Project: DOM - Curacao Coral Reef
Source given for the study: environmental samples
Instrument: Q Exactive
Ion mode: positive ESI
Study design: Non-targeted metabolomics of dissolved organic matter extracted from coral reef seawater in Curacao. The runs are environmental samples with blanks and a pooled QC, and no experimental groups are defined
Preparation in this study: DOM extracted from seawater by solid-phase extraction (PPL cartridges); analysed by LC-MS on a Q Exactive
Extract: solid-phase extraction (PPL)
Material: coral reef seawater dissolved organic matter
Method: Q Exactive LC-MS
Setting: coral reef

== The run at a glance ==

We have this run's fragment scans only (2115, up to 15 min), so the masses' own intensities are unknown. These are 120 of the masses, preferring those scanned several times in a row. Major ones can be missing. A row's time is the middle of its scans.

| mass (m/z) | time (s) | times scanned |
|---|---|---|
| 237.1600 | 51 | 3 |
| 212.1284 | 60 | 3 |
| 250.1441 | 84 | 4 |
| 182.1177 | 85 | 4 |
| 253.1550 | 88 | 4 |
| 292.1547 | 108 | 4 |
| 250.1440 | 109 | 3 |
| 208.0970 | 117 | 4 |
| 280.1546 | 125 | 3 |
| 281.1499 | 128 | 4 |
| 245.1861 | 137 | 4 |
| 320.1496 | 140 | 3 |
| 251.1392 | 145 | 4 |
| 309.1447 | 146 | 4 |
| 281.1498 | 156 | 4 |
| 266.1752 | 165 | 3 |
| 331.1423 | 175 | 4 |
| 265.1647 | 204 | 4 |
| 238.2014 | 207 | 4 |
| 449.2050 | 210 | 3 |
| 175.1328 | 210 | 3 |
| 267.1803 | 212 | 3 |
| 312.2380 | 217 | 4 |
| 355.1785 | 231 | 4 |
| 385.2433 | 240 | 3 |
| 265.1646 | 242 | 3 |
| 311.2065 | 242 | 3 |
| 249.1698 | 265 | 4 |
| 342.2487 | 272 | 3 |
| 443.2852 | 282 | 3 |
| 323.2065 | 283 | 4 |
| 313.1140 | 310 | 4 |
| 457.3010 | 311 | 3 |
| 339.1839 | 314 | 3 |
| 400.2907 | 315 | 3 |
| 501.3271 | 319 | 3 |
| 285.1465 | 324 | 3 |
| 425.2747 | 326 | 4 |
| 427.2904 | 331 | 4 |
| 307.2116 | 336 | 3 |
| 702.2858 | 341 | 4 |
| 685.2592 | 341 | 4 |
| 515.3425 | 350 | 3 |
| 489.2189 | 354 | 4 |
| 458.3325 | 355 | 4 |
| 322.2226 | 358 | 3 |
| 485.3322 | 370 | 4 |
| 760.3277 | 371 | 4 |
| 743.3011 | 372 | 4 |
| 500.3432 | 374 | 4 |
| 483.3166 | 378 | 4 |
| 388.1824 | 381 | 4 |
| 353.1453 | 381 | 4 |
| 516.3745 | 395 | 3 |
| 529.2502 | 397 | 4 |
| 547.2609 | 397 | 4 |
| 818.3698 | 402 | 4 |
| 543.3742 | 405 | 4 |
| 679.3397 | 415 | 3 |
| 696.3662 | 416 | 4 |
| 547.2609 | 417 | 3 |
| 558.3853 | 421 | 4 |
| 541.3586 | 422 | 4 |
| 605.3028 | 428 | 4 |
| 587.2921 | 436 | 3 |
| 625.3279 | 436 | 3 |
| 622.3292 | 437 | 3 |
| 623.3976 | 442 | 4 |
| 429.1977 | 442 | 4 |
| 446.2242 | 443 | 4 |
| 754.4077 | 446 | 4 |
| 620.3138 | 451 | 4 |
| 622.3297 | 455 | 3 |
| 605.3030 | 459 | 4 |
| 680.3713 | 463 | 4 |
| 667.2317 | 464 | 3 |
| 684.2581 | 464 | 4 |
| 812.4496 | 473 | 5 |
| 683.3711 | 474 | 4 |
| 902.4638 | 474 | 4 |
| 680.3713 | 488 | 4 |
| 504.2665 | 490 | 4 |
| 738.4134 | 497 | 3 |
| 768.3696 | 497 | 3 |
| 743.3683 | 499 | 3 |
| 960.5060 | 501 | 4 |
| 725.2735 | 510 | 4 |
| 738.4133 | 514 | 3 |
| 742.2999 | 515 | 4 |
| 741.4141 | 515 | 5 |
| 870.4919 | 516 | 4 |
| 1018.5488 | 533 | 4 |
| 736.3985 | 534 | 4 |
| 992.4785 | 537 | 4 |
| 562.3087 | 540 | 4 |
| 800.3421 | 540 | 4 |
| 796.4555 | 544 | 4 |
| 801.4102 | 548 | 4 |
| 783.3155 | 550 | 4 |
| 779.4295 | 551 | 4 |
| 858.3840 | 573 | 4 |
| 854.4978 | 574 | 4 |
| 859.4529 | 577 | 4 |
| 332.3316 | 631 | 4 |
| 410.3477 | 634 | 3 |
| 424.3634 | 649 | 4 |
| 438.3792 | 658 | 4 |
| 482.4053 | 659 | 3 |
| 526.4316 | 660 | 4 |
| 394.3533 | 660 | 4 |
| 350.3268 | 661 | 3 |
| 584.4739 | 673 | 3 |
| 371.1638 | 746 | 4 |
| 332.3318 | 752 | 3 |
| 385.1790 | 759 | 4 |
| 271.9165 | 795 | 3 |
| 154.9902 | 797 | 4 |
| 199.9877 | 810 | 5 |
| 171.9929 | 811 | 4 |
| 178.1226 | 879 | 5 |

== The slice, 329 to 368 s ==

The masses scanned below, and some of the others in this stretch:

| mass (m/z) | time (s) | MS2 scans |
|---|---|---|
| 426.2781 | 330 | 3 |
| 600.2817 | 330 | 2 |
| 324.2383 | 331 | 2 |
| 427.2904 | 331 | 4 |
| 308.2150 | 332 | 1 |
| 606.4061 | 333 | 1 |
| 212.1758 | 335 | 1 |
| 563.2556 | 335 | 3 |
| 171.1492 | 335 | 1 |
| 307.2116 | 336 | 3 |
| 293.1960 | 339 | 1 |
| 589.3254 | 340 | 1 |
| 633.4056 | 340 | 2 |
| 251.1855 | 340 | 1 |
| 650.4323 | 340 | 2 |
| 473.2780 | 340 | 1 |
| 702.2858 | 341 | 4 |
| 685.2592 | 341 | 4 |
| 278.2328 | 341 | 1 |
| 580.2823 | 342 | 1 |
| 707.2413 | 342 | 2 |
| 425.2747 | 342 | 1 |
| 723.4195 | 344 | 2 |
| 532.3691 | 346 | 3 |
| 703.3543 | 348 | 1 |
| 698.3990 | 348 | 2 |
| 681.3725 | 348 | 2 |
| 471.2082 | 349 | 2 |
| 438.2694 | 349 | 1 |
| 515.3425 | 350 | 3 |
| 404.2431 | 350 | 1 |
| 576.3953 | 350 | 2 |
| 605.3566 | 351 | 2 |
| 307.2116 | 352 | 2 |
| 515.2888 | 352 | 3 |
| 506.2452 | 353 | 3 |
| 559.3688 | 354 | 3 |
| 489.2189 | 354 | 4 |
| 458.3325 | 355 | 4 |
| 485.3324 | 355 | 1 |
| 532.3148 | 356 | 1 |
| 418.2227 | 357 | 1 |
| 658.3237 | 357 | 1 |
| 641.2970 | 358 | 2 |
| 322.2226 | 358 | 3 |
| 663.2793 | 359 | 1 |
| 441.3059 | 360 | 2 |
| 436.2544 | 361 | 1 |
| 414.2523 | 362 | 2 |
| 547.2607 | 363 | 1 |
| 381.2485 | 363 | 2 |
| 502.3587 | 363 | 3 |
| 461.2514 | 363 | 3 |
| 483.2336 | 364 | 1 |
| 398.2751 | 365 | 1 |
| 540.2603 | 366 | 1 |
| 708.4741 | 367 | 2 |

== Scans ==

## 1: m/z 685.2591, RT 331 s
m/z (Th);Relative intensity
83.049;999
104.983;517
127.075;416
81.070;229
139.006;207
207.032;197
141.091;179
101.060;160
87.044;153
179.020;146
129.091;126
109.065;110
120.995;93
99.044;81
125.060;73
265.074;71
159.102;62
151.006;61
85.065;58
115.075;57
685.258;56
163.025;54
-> Formula C29H48O14S2 ([M+H]+), rings plus double bonds: 6. No structure assigned.
Assigned peaks:
- 685.258 C29H49O14S2+ (precursor)
- 265.074 C10H17O6S+
- 207.032 C7H11O5S+
- 159.102 C8H15O3+
- 151.006 C4H7O4S+
- 141.091 C8H13O2+
- 139.006 C3H7O4S+
- 129.091 C7H13O2+
- 127.075 C7H11O2+
- 125.060 C7H9O2+
- 120.995 C3H5O3S+
- 115.075 C6H11O2+
- 109.065 C7H9O+
- 101.060 C5H9O2+
- 99.044 C5H7O2+
- 87.044 C4H7O2+
- 85.065 C5H9O+
- 83.049 C5H7O+
- 81.070 C6H9+

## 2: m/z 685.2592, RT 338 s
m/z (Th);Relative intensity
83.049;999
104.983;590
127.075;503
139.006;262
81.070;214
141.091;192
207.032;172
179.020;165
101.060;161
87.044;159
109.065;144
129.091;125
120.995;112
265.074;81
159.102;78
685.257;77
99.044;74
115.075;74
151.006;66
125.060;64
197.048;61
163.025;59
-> Formula only (level 4): C29H48O14S2, [M+H]+.
Assigned peaks:
- 685.257 C29H49O14S2+ (precursor)
- 265.074 C10H17O6S+
- 207.032 C7H11O5S+
- 197.048 C6H13O5S+
- 159.102 C8H15O3+
- 151.006 C4H7O4S+
- 141.091 C8H13O2+
- 139.006 C3H7O4S+
- 129.091 C7H13O2+
- 127.075 C7H11O2+
- 125.060 C7H9O2+
- 120.995 C3H5O3S+
- 115.075 C6H11O2+
- 109.065 C7H9O+
- 101.060 C5H9O2+
- 99.044 C5H7O2+
- 87.044 C4H7O2+
- 83.049 C5H7O+
- 81.070 C6H9+

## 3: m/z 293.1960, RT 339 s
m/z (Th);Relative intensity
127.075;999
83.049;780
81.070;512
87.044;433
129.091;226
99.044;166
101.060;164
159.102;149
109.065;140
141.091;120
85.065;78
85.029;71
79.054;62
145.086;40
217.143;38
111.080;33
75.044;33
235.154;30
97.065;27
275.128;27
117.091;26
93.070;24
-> Likely formula C14H28O6 ([M+H]+, ion C14H29O6+). Confidence 0.97.
Assigned peaks:
- 159.102 C8H15O3+ (loss of C6H14O3)
- 145.086 C7H13O3+ (loss of C7H16O3)
- 141.091 C8H13O2+
- 129.091 C7H13O2+ (loss of C7H16O4)
- 127.075 C7H11O2+
- 109.065 C7H9O+
- 101.060 C5H9O2+ (loss of C9H20O4)
- 99.044 C5H7O2+
- 87.044 C4H7O2+
- 85.065 C5H9O+
- 85.029 C4H5O2+
- 83.049 C5H7O+
- 81.070 C6H9+
- 79.054 C6H7+

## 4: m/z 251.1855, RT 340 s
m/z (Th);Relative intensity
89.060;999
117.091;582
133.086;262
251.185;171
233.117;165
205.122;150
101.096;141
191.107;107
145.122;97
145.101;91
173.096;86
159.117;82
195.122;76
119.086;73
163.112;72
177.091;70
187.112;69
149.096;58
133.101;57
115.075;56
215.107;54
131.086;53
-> [M+H]+ of C12H26O5; a weak lead is Tetraethyleneglycol monobutyl ether, CCCCOCCOCCOCCOCCO or something close to it. Confidence 0.56.
Assigned peaks:
- 251.185 C12H27O5+ (precursor)
- 195.122 C8H19O5+ (loss of C4H8)
- 163.112 C11H15O+
- 149.096 C10H13O+
- 145.122 C8H17O2+ (loss of C4H10O3)
- 133.101 C10H13+
- 133.086 C6H13O3+ (loss of C6H14O2)
- 131.086 C10H11+
- 119.086 C9H11+
- 117.091 C6H13O2+ (loss of C6H14O3)
- 115.075 C6H11O2+
- 101.096 C6H13O+ (loss of C6H14O4)
- 89.060 C4H9O2+ (loss of C8H18O3)
Possible structures for C12H26O5 [M+H]+ (probability):
- Tetraethyleneglycol monobutyl ether, CCCCOCCOCCOCCOCCO, p=40%
- not listed, p=60%

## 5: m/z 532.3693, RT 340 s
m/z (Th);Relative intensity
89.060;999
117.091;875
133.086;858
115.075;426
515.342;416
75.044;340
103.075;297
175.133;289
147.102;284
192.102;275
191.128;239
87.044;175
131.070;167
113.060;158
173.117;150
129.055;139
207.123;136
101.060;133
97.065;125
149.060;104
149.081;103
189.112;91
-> Composition C24H54NO11+; not identified further. Confidence 0.98.
Assigned peaks:
- 515.342 C24H51O11+ (loss of NH3)
- 207.123 C9H19O5+
- 192.102 C11H14NO2+
- 191.128 C9H19O4+
- 189.112 C9H17O4+
- 175.133 C9H19O3+
- 173.117 C9H17O3+
- 149.081 C6H13O4+
- 149.060 C9H9O2+
- 147.102 C7H15O3+
- 133.086 C6H13O3+
- 131.070 C6H11O3+
- 129.055 C6H9O3+
- 117.091 C6H13O2+
- 115.075 C6H11O2+
- 113.060 C6H9O2+
- 103.075 C5H11O2+
- 101.060 C5H9O2+
- 97.065 C6H9O+
- 89.060 C4H9O2+
- 87.044 C4H7O2+
- 75.044 C3H7O2+

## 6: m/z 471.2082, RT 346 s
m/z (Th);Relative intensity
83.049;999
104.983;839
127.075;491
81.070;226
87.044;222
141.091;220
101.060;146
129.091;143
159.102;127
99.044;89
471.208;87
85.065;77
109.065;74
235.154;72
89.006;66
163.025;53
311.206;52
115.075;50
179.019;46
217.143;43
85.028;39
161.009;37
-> The ion is best explained as C19H35O13+.
Assigned peaks:
- 471.208 C19H35O13+ (precursor)
- 311.206 C14H31O7+ (loss of C5H4O6)
- 235.154 C11H23O5+
- 217.143 C11H21O4+
- 179.019 C5H7O7+
- 163.025 C5H7O6+
- 159.102 C8H15O3+
- 141.091 C8H13O2+
- 129.091 C7H13O2+
- 127.075 C7H11O2+
- 115.075 C6H11O2+
- 109.065 C7H9O+
- 104.983 C2HO5+
- 101.060 C5H9O2+
- 99.044 C5H7O2+
- 87.044 C4H7O2+
- 85.065 C5H9O+
- 83.049 C5H7O+
- 81.070 C6H9+

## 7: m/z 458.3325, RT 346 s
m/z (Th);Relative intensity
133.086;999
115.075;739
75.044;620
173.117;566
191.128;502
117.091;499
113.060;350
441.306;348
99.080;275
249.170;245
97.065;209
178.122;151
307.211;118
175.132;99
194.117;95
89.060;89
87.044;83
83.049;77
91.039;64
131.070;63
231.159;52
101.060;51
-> Likely formula C21H44O9 ([M+NH4]+, ion C21H48NO9+). Confidence 0.98. Likely class: Organooxygen compounds.
Assigned peaks:
- 441.306 C21H45O9+ (loss of NH3)
- 249.170 C12H25O5+
- 231.159 C12H23O4+
- 194.117 C11H16NO2+
- 191.128 C9H19O4+
- 178.122 C11H16NO+
- 175.132 C9H19O3+
- 173.117 C9H17O3+
- 133.086 C6H13O3+
- 131.070 C6H11O3+
- 117.091 C6H13O2+
- 115.075 C6H11O2+
- 113.060 C6H9O2+
- 101.060 C5H9O2+
- 99.080 C6H11O+
- 97.065 C6H9O+
- 91.039 C3H7O3+
- 89.060 C4H9O2+
- 87.044 C4H7O2+
- 83.049 C5H7O+
- 75.044 C3H7O2+

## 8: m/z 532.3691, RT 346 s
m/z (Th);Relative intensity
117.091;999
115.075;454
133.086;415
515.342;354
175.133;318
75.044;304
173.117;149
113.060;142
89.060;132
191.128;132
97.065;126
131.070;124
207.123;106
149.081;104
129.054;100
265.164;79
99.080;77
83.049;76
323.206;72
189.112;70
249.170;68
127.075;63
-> Likely formula C24H50O11 ([M+NH4]+, ion C24H54NO11+). Confidence 0.98.
Assigned peaks:
- 515.342 C24H51O11+ (loss of NH3)
- 265.164 C12H25O6+
- 249.170 C12H25O5+
- 207.123 C9H19O5+
- 191.128 C9H19O4+
- 189.112 C9H17O4+
- 175.133 C9H19O3+
- 173.117 C9H17O3+
- 149.081 C6H13O4+
- 133.086 C6H13O3+
- 131.070 C6H11O3+
- 129.054 C6H9O3+
- 127.075 C7H11O2+
- 117.091 C6H13O2+
- 115.075 C6H11O2+
- 113.060 C6H9O2+
- 99.080 C6H11O+
- 97.065 C6H9O+
- 89.060 C4H9O2+
- 83.049 C5H7O+
- 75.044 C3H7O2+

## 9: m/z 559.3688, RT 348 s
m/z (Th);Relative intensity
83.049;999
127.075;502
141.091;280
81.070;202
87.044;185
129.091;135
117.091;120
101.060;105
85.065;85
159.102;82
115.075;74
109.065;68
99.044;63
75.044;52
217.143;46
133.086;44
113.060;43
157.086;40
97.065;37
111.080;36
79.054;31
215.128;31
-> Composition C26H55O12+; not identified further. This ion alone may not settle the call. Confidence 0.92.
Assigned peaks:
- 217.143 C11H21O4+
- 159.102 C8H15O3+
- 157.086 C8H13O3+
- 141.091 C8H13O2+
- 133.086 C6H13O3+
- 129.091 C7H13O2+
- 127.075 C7H11O2+
- 117.091 C6H13O2+
- 115.075 C6H11O2+
- 113.060 C6H9O2+
- 109.065 C7H9O+
- 101.060 C5H9O2+
- 99.044 C5H7O2+
- 87.044 C4H7O2+
- 85.065 C5H9O+
- 83.049 C5H7O+
- 81.070 C6H9+
- 75.044 C3H7O2+

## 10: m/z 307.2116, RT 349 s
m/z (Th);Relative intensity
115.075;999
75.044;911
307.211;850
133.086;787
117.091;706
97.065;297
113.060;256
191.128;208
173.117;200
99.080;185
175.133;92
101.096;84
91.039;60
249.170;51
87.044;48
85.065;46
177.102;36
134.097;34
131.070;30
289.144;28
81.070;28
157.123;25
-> Composition C15H31O6+; not identified further. Confidence 0.99.
Assigned peaks:
- 307.211 C15H31O6+ (precursor)
- 249.170 C12H25O5+ (loss of C3H6O)
- 191.128 C9H19O4+ (loss of C6H12O2)
- 175.133 C9H19O3+ (loss of C6H12O3)
- 173.117 C9H17O3+ (loss of C6H14O3)
- 133.086 C6H13O3+ (loss of C9H18O3)
- 117.091 C6H13O2+ (loss of C9H18O4)
- 115.075 C6H11O2+ (loss of C9H20O4)
- 113.060 C6H9O2+
- 101.096 C6H13O+
- 99.080 C6H11O+
- 97.065 C6H9O+
- 91.039 C3H7O3+
- 87.044 C4H7O2+
- 85.065 C5H9O+
- 75.044 C3H7O2+

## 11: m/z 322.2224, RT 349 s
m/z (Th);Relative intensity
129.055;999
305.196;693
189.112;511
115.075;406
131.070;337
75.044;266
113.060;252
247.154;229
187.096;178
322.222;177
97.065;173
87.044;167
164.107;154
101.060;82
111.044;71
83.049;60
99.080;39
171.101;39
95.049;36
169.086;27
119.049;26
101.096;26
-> Likely formula C15H28O6 ([M+NH4]+, ion C15H32NO6+). Confidence 0.97.
Assigned peaks:
- 322.222 C15H32NO6+ (precursor)
- 305.196 C15H29O6+ (loss of NH3)
- 247.154 C12H23O5+ (loss of C3H9NO)
- 189.112 C9H17O4+ (loss of C6H15NO2)
- 164.107 C10H14NO+
- 131.070 C6H11O3+ (loss of C9H21NO3)
- 129.055 C6H9O3+
- 115.075 C6H11O2+
- 113.060 C6H9O2+
- 111.044 C6H7O2+
- 101.060 C5H9O2+
- 97.065 C6H9O+
- 87.044 C4H7O2+
- 83.049 C5H7O+
- 75.044 C3H7O2+

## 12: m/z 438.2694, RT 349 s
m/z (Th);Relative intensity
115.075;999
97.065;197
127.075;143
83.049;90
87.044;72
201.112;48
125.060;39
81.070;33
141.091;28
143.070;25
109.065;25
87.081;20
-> Likely formula C20H36O9 ([M+NH4]+, ion C20H40NO9+). Confidence 0.93.
Assigned peaks:
- 201.112 C10H17O4+
- 127.075 C7H11O2+
- 115.075 C6H11O2+
- 97.065 C6H9O+
- 87.044 C4H7O2+
- 83.049 C5H7O+

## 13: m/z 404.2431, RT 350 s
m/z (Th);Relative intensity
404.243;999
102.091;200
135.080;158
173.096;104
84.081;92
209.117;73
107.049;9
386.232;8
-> Likely formula C23H33NO5 ([M+H]+, ion C23H34NO5+). Confidence 0.98.
Assigned peaks:
- 404.243 C23H34NO5+ (precursor)
- 386.232 C23H32NO4+ (loss of H2O)
- 209.117 C12H17O3+ (loss of C11H17NO2)
- 173.096 C12H13O+
- 135.080 C9H11O+
- 107.049 C7H7O+
- 102.091 C5H12NO+
- 84.081 C5H10N+
Possible structures for C23H33NO5 [M+H]+ (probability):
- CN(C)CC(O)COc1ccc(C(C)(C)c2ccc(OCC(O)CO)cc2)cc1 (in silico), p=10%
- CCNCC(O)COc1ccc(C(C)(C)c2ccc(OCC(O)CO)cc2)cc1 (in silico), p=9%
- not listed, p=81%

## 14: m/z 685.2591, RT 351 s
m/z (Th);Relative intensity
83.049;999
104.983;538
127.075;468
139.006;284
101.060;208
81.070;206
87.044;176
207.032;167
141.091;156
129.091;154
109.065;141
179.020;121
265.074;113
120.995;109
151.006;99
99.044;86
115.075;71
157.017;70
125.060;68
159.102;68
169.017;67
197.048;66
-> Level 4: C26H44N4O15S | [M+H]+.
Assigned peaks:
- 265.074 C10H17O6S+
- 207.032 C7H11O5S+
- 197.048 C6H13O5S+
- 169.017 C4H9O5S+
- 159.102 C8H15O3+
- 157.017 C3H9O5S+
- 151.006 C4H7O4S+
- 141.091 C8H13O2+
- 139.006 C3H7O4S+
- 129.091 C7H13O2+
- 127.075 C7H11O2+
- 125.060 C7H9O2+
- 120.995 C3H5O3S+
- 115.075 C6H11O2+
- 109.065 C7H9O+
- 104.983 C2HO5+
- 101.060 C5H9O2+
- 99.044 C5H7O2+
- 87.044 C4H7O2+
- 83.049 C5H7O+
- 81.070 C6H9+

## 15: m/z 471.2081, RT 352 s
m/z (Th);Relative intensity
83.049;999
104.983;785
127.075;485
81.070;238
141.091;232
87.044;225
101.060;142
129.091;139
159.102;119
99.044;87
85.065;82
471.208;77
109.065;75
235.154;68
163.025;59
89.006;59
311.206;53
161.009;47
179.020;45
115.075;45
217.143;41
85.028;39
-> Formula only (level 4): ion C19H35O13+; adduct uncertain.
Assigned peaks:
- 471.208 C19H35O13+ (precursor)
- 311.206 C14H31O7+ (loss of C5H4O6)
- 235.154 C11H23O5+
- 217.143 C11H21O4+
- 179.020 C5H7O7+
- 163.025 C5H7O6+
- 161.009 C5H5O6+
- 159.102 C8H15O3+
- 141.091 C8H13O2+
- 129.091 C7H13O2+
- 127.075 C7H11O2+
- 115.075 C6H11O2+
- 109.065 C7H9O+
- 104.983 C2HO5+
- 101.060 C5H9O2+
- 99.044 C5H7O2+
- 87.044 C4H7O2+
- 85.065 C5H9O+
- 83.049 C5H7O+
- 81.070 C6H9+

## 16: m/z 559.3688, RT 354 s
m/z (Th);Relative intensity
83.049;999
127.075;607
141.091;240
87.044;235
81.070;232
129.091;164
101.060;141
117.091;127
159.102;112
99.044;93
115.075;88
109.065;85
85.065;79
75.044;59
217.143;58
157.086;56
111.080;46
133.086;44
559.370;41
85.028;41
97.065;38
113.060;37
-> Composition C26H55O12+; not identified further. This ion alone may not settle the call. Confidence 0.91.
Assigned peaks:
- 559.370 C26H55O12+ (precursor)
- 217.143 C11H21O4+
- 159.102 C8H15O3+
- 157.086 C8H13O3+
- 141.091 C8H13O2+
- 133.086 C6H13O3+
- 129.091 C7H13O2+
- 127.075 C7H11O2+
- 117.091 C6H13O2+
- 115.075 C6H11O2+
- 111.080 C7H11O+
- 109.065 C7H9O+
- 101.060 C5H9O2+
- 99.044 C5H7O2+
- 87.044 C4H7O2+
- 85.065 C5H9O+
- 85.028 C4H5O2+
- 83.049 C5H7O+
- 81.070 C6H9+
- 75.044 C3H7O2+

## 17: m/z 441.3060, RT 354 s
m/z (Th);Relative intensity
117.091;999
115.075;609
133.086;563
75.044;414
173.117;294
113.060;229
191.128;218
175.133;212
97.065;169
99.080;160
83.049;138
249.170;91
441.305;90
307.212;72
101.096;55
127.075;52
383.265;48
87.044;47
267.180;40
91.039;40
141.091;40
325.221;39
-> Likely formula C21H44O9 ([M+H]+, ion C21H45O9+). Confidence 0.97.
Assigned peaks:
- 441.305 C21H45O9+ (precursor)
- 383.265 C18H39O8+ (loss of C3H6O)
- 307.212 C15H31O6+ (loss of C6H14O3)
- 267.180 C12H27O6+ (loss of C9H18O3)
- 249.170 C12H25O5+ (loss of C9H20O4)
- 191.128 C9H19O4+
- 175.133 C9H19O3+
- 173.117 C9H17O3+
- 133.086 C6H13O3+
- 127.075 C7H11O2+
- 117.091 C6H13O2+
- 115.075 C6H11O2+
- 113.060 C6H9O2+
- 101.096 C6H13O+
- 99.080 C6H11O+
- 97.065 C6H9O+
- 91.039 C3H7O3+
- 87.044 C4H7O2+
- 83.049 C5H7O+
- 75.044 C3H7O2+

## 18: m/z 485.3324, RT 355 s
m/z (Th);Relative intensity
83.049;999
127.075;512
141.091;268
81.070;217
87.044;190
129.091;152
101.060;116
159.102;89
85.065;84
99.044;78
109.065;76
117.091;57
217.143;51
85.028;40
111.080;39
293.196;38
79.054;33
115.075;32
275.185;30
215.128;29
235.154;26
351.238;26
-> Likely formula C23H48O10 ([M+H]+, ion C23H49O10+). Confidence 0.93.
Assigned peaks:
- 217.143 C11H21O4+
- 159.102 C8H15O3+
- 141.091 C8H13O2+
- 129.091 C7H13O2+
- 127.075 C7H11O2+
- 117.091 C6H13O2+
- 109.065 C7H9O+
- 101.060 C5H9O2+
- 99.044 C5H7O2+
- 87.044 C4H7O2+
- 85.065 C5H9O+
- 85.028 C4H5O2+
- 83.049 C5H7O+
- 81.070 C6H9+

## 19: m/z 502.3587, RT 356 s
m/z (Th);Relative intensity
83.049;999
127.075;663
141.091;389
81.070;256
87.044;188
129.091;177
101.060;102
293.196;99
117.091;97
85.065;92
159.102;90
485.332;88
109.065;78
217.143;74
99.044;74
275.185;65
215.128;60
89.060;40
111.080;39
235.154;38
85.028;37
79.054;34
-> Likely formula C23H48O10 ([M+NH4]+, ion C23H52NO10+). Confidence 0.99.
Assigned peaks:
- 485.332 C23H49O10+ (loss of NH3)
- 275.185 C14H27O5+
- 217.143 C11H21O4+
- 215.128 C11H19O4+
- 159.102 C8H15O3+
- 141.091 C8H13O2+
- 129.091 C7H13O2+
- 127.075 C7H11O2+
- 117.091 C6H13O2+
- 109.065 C7H9O+
- 101.060 C5H9O2+
- 99.044 C5H7O2+
- 89.060 C4H9O2+
- 87.044 C4H7O2+
- 85.065 C5H9O+
- 83.049 C5H7O+
- 81.070 C6H9+

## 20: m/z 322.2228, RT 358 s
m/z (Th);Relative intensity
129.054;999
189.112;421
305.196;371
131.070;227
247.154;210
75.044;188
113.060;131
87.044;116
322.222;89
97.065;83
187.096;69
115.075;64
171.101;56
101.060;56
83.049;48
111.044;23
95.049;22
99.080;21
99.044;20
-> Likely formula C15H28O6 ([M+NH4]+, ion C15H32NO6+). Confidence 0.97.
Assigned peaks:
- 322.222 C15H32NO6+ (precursor)
- 305.196 C15H29O6+ (loss of NH3)
- 247.154 C12H23O5+ (loss of C3H9NO)
- 189.112 C9H17O4+ (loss of C6H15NO2)
- 171.101 C9H15O3+
- 131.070 C6H11O3+ (loss of C9H21NO3)
- 129.054 C6H9O3+
- 115.075 C6H11O2+
- 113.060 C6H9O2+
- 101.060 C5H9O2+
- 97.065 C6H9O+
- 87.044 C4H7O2+
- 83.049 C5H7O+
- 75.044 C3H7O2+

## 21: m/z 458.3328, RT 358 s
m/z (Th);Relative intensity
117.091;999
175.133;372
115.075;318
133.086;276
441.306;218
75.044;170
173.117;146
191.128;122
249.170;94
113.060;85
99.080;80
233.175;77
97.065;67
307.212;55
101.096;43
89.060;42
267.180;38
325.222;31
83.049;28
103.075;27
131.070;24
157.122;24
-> Likely formula C21H44O9 ([M+NH4]+, ion C21H48NO9+). Confidence 0.98.
Assigned peaks:
- 441.306 C21H45O9+ (loss of NH3)
- 249.170 C12H25O5+
- 233.175 C12H25O4+
- 191.128 C9H19O4+
- 175.133 C9H19O3+
- 173.117 C9H17O3+
- 133.086 C6H13O3+
- 117.091 C6H13O2+
- 115.075 C6H11O2+
- 113.060 C6H9O2+
- 101.096 C6H13O+
- 99.080 C6H11O+
- 97.065 C6H9O+
- 89.060 C4H9O2+
- 75.044 C3H7O2+

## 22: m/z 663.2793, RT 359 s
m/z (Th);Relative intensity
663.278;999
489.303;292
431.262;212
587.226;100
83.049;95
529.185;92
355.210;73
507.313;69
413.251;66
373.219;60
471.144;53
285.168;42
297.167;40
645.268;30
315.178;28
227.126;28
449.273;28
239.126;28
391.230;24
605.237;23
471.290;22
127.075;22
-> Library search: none. No formula scored well. Neutral losses: H2O to 645.268. By mass alone: 127.075 C7H11O2+, 83.049 C5H7O+.

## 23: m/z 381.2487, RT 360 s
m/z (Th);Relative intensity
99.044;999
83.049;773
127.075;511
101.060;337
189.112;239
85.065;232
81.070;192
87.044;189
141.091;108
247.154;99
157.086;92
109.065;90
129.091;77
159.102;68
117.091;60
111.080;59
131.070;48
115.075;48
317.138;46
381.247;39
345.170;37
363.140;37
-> Likely formula C18H36O8 ([M+H]+, ion C18H37O8+). Confidence 0.98.
Assigned peaks:
- 381.247 C18H37O8+ (precursor)
- 247.154 C12H23O5+ (loss of C6H14O3)
- 189.112 C9H17O4+ (loss of C9H20O4)
- 159.102 C8H15O3+
- 157.086 C8H13O3+
- 141.091 C8H13O2+
- 131.070 C6H11O3+
- 129.091 C7H13O2+
- 127.075 C7H11O2+
- 117.091 C6H13O2+
- 115.075 C6H11O2+
- 111.080 C7H11O+
- 109.065 C7H9O+
- 101.060 C5H9O2+
- 99.044 C5H7O2+
- 87.044 C4H7O2+
- 85.065 C5H9O+
- 83.049 C5H7O+
- 81.070 C6H9+

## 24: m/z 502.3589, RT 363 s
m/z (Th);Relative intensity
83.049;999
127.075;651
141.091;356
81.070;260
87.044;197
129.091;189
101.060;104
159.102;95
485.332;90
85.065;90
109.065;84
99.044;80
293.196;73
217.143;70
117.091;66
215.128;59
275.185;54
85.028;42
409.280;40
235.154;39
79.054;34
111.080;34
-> Likely formula C23H48O10 ([M+NH4]+, ion C23H52NO10+). Confidence 0.99.
Assigned peaks:
- 485.332 C23H49O10+ (loss of NH3)
- 275.185 C14H27O5+
- 217.143 C11H21O4+
- 215.128 C11H19O4+
- 159.102 C8H15O3+
- 141.091 C8H13O2+
- 129.091 C7H13O2+
- 127.075 C7H11O2+
- 117.091 C6H13O2+
- 109.065 C7H9O+
- 101.060 C5H9O2+
- 99.044 C5H7O2+
- 87.044 C4H7O2+
- 85.065 C5H9O+
- 85.028 C4H5O2+
- 83.049 C5H7O+
- 81.070 C6H9+

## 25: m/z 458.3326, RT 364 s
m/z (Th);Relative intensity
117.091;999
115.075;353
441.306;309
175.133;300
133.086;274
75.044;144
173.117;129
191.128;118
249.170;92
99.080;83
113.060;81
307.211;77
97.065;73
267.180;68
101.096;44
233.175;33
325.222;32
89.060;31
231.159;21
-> Likely formula C21H44O9 ([M+NH4]+, ion C21H48NO9+). Confidence 0.98.
Assigned peaks:
- 441.306 C21H45O9+ (loss of NH3)
- 267.180 C12H27O6+ (loss of C9H21NO3)
- 249.170 C12H25O5+
- 191.128 C9H19O4+
- 175.133 C9H19O3+
- 173.117 C9H17O3+
- 133.086 C6H13O3+
- 117.091 C6H13O2+
- 115.075 C6H11O2+
- 113.060 C6H9O2+
- 101.096 C6H13O+
- 99.080 C6H11O+
- 97.065 C6H9O+
- 75.044 C3H7O2+

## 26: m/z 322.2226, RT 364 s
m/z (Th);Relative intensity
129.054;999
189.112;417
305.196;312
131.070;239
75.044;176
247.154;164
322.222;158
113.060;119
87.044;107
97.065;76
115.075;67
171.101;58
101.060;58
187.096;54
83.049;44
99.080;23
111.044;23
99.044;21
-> Likely formula C15H28O6 ([M+NH4]+, ion C15H32NO6+). Confidence 0.97.
Assigned peaks:
- 322.222 C15H32NO6+ (precursor)
- 305.196 C15H29O6+ (loss of NH3)
- 247.154 C12H23O5+ (loss of C3H9NO)
- 189.112 C9H17O4+ (loss of C6H15NO2)
- 171.101 C9H15O3+
- 131.070 C6H11O3+ (loss of C9H21NO3)
- 129.054 C6H9O3+
- 115.075 C6H11O2+
- 113.060 C6H9O2+
- 101.060 C5H9O2+
- 97.065 C6H9O+
- 87.044 C4H7O2+
- 83.049 C5H7O+
- 75.044 C3H7O2+

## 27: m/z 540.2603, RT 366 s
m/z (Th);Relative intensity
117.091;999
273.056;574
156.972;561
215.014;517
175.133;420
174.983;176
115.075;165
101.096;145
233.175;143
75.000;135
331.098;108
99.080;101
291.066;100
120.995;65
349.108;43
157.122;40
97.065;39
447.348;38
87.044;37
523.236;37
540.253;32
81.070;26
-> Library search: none. No formula scored well. By mass alone: 115.075 C6H11O2+, 101.096 C6H13O+.

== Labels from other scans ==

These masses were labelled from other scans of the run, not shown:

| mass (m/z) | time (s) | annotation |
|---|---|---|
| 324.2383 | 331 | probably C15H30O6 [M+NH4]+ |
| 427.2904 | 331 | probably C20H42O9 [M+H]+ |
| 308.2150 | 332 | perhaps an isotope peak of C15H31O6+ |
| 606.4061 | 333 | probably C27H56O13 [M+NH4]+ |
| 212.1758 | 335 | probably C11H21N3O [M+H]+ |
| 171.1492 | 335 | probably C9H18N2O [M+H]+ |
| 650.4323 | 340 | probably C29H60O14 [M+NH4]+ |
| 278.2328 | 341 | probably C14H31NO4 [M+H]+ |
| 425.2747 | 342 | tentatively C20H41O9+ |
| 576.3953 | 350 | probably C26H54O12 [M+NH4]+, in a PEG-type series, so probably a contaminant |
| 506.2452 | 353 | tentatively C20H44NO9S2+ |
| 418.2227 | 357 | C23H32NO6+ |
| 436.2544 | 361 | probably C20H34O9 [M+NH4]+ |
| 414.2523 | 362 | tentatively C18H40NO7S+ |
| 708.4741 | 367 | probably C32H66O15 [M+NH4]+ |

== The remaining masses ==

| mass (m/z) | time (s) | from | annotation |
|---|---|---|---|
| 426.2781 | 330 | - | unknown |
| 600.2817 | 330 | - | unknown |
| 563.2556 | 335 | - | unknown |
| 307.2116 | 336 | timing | probably [M+H]+ of the molecule that gives 324.2383 (C15H30O6) |
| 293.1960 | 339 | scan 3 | probably C14H28O6 [M+H]+ |
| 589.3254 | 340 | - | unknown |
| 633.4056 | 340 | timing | probably [M+H]+ of the molecule that gives 650.4323 (C29H60O14) |
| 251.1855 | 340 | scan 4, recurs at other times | tentatively Tetraethyleneglycol monobutyl ether or an isomer, C12H26O5 [M+H]+, usually a lab contaminant (perhaps background, or a peak's tail) |
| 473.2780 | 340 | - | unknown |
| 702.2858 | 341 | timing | probably [M+NH4]+ of the molecule that gives 685.2592 (C29H48O14S2) |
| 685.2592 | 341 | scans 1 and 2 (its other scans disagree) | probably C29H48O14S2 [M+H]+ |
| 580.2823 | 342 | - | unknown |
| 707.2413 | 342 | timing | probably [M+Na]+ of the molecule that gives 685.2592 (C29H48O14S2) |
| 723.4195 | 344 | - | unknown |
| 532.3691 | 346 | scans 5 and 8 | probably C24H50O11 [M+NH4]+, in a PEG-type series, so probably a contaminant |
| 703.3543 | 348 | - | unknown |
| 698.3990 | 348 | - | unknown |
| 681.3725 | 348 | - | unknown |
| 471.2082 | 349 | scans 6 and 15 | C19H35O13+ |
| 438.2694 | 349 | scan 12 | probably C20H36O9 [M+NH4]+ |
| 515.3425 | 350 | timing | probably [M+H]+ of the molecule that gives 532.3691 (C24H50O11), in a PEG-type series, so probably a contaminant |
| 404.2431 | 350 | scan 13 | probably C23H33NO5 [M+H]+ |
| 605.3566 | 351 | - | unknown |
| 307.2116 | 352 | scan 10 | C15H31O6+ |
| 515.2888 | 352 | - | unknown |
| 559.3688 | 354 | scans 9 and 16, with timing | probably [M+H]+ of the molecule that gives 576.3953 (C26H54O12), in a PEG-type series, so probably a contaminant |
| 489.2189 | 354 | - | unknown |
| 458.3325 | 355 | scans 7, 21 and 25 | probably C21H44O9 [M+NH4]+ |
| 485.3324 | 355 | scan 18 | probably C23H48O10 [M+H]+ |
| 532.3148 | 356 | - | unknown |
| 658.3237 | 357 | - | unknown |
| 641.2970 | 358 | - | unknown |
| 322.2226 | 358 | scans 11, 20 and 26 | probably C15H28O6 [M+NH4]+ |
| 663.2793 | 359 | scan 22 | unknown |
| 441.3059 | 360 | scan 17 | probably C21H44O9 [M+H]+ |
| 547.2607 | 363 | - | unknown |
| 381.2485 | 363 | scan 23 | probably C18H36O8 [M+H]+ |
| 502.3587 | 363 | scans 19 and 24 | probably C23H48O10 [M+NH4]+ |
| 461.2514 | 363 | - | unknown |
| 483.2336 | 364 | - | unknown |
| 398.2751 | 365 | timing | probably [M+NH4]+ of the molecule that gives 381.2485 (C18H36O8) |
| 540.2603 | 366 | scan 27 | unknown |

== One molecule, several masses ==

- At 331 s, 2 masses probably come from one molecule, C15H30O6: 324.2383 [M+NH4]+ and 307.2116 [M+H]+.
- At 340 s, 2 masses probably come from one molecule, C29H60O14: 650.4323 [M+NH4]+ and 633.4056 [M+H]+.
- At 341 s, 3 masses probably come from one molecule, C29H48O14S2: 685.2592 [M+H]+, 707.2413 [M+Na]+ and 702.2858 [M+NH4]+.
- At 346 s, 2 masses probably come from one molecule, C24H50O11, in a PEG-type series, so probably a contaminant: 532.3691 [M+NH4]+ and 515.3425 [M+H]+.
- At 350 s, 2 masses probably come from one molecule, C26H54O12, in a PEG-type series, so probably a contaminant: 576.3953 [M+NH4]+ and 559.3688 [M+H]+.
- At 363 s, 2 masses probably come from one molecule, C18H36O8: 381.2485 [M+H]+ and 398.2751 [M+NH4]+.